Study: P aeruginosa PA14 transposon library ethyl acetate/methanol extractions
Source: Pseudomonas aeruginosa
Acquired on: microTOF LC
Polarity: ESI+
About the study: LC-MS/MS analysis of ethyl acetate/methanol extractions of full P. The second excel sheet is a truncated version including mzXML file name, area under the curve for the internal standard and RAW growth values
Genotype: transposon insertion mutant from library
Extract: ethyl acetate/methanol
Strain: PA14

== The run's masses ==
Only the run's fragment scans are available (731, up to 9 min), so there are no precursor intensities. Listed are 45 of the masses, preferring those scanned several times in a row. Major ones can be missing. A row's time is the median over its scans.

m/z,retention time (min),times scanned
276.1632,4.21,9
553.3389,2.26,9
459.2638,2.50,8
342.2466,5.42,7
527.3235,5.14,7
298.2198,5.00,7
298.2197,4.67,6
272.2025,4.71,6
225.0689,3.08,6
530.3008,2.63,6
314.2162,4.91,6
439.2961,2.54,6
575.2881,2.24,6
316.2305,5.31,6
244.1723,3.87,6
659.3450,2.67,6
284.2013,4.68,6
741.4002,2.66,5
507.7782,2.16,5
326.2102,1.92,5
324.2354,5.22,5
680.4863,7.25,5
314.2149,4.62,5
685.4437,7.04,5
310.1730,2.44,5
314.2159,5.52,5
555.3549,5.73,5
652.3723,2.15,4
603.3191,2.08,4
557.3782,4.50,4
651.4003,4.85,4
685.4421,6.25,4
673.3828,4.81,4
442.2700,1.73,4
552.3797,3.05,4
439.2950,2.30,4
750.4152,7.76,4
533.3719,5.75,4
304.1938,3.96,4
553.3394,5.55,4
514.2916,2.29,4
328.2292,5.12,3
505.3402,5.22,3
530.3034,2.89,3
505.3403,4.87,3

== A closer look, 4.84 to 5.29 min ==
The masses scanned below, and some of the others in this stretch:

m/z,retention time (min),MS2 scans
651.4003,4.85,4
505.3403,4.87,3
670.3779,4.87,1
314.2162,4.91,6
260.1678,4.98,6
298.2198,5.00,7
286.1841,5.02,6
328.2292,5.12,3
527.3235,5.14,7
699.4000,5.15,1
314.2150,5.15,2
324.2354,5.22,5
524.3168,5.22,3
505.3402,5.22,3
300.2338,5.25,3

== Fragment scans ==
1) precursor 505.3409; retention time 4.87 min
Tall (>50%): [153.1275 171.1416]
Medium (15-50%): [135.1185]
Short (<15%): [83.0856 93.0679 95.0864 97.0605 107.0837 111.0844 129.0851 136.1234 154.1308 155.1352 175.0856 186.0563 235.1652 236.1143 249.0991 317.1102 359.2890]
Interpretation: Likely Rha-C10-C10, CCCCCCCC(CC(=O)O)OC(=O)CC(CCCCCCC)OC1OC(C)C(O)C(O)C1O or a close isomer (C26H48O9, [M+H]+). This scan alone may not settle the call.
Structure candidates for C26H48O9 [M+H]+, most likely first: Rha-C10-C10, CCCCCCCC(CC(=O)O)OC(=O)CC(CCCCCCC)OC1OC(C)C(O)C(O)C1O 12%; other 88%
Peak assignments: 83.0856: C6H11+; 93.0679: C7H9+; 95.0864: C7H11+; 107.0837: C8H11+; 135.1185: C10H15+; 153.1275: C10H17O+; 249.0991: C10H17O7+

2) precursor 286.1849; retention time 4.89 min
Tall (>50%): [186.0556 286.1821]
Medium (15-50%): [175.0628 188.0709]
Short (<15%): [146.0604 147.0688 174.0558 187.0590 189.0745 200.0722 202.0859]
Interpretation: Probably not a sample metabolite as such: calcium adduct ion, CaC15H29NNa+.

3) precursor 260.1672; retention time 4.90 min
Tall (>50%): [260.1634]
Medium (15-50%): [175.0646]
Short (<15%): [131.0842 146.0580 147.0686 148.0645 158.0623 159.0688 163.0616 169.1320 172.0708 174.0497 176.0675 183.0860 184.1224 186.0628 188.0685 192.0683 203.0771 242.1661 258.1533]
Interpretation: [M+H]+ of C16H21NO2; best candidate, uncertain: 2-heptyl-3-hydroxy-4(1H)-Quinolone, CCCCCCCc1nc2ccccc2c(O)c1O.
Structure candidates for C16H21NO2 [M+H]+, most likely first: 2-heptyl-3-hydroxy-4(1H)-Quinolone, CCCCCCCc1nc2ccccc2c(O)c1O 51%; other 49%
Peak assignments: 131.0842: C10H11+; 188.0685: C11H10NO2+ (loss of C5H12); 260.1634: C16H22NO2+ (precursor)

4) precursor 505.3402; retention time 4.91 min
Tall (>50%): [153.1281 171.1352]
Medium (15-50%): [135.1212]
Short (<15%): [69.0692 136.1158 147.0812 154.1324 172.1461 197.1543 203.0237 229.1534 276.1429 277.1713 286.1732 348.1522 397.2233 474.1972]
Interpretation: Ion formula probably C26H49O9+. This scan alone may not settle the call. Some main peaks are unassigned, so the spectrum may be mixed.

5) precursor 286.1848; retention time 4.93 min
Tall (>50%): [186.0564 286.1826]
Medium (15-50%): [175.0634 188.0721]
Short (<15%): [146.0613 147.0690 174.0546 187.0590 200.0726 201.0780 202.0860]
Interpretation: Probably not a sample metabolite as such: calcium adduct ion, CaC15H29NNa+.

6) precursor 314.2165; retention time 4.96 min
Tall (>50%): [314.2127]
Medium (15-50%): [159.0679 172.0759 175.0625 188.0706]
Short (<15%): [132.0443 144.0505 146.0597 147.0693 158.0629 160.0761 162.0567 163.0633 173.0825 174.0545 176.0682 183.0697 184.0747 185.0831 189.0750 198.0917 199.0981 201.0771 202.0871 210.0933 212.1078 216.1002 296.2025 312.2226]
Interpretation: Likely formula C20H27NO2 ([M+H]+, ion C20H28NO2+).
Peak assignments: 132.0443: C8H6NO+; 146.0597: C9H8NO+; 160.0761: C10H10NO+; 162.0567: C9H8NO2+; 172.0759: C11H10NO+; 174.0545: C10H8NO2+; 184.0747: C12H10NO+; 188.0706: C11H10NO2+; 198.0917: C13H12NO+; 202.0871: C12H12NO2+; 212.1078: C14H14NO+; 216.1002: C13H14NO2+ (loss of C7H14); 296.2025: C20H26NO+ (loss of H2O); 314.2127: C20H28NO2+ (precursor)

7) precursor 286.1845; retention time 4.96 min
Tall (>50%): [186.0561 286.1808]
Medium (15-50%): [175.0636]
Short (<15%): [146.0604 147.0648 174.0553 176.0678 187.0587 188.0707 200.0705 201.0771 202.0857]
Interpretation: Probably not a sample metabolite as such: calcium adduct ion, CaC15H29NNa+.

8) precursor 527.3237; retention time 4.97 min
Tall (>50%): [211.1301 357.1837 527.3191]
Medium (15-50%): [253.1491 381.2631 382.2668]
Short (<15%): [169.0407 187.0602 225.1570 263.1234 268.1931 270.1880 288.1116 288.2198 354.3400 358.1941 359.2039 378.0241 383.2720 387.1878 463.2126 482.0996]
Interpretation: Ion formula C26H48NaO9+; adduct and structure open. Class: Fatty Acyls.
Peak assignments: 187.0602: C8H11O5+; 211.1301: C10H20NaO3+; 263.1234: C13H20NaO4+; 527.3191: C26H48NaO9+ (precursor)

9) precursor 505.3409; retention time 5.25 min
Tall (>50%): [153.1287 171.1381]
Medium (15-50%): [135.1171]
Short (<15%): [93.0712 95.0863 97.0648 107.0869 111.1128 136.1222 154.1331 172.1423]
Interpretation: Likely Rha-C10-C10, CCCCCCCC(CC(=O)O)OC(=O)CC(CCCCCCC)OC1OC(C)C(O)C(O)C1O or a close isomer (C26H48O9, [M+H]+). Class: Fatty Acyls.
Peak assignments: 93.0712: C7H9+; 95.0863: C7H11+; 97.0648: C6H9O+; 107.0869: C8H11+; 135.1171: C10H15+; 153.1287: C10H17O+; 171.1381: C10H19O2+

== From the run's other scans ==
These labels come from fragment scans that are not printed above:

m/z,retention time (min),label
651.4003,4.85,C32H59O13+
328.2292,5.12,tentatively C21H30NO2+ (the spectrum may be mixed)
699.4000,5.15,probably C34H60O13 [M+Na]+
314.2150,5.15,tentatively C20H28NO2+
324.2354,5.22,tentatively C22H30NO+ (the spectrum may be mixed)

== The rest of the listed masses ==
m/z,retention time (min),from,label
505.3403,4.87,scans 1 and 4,"likely Rha-C10-C10 or an isomer, C26H48O9 [M+H]+"
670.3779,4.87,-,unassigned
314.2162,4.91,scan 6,probably C20H27NO2 [M+H]+
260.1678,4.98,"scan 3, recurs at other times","tentatively 2-heptyl-3-hydroxy-4(1H)-Quinolone, C16H21NO2 [M+H]+ (perhaps background, or a peak's tail)"
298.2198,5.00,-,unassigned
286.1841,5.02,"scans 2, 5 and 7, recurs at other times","probably a calcium adduct ion (perhaps background, or a peak's tail)"
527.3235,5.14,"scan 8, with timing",probably [M+Na]+ of the molecule that gives 505.3402 (likely Rha-C10-C10 or an isomer)
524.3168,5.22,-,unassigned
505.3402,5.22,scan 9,"likely Rha-C10-C10 or an isomer, C26H48O9 [M+H]+"
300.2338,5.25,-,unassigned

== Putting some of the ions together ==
- At 5.22 min, 2 masses probably come from one molecule, likely Rha-C10-C10 or an isomer (C26H48O9): 505.3402 [M+H]+ and 527.3235 [M+Na]+.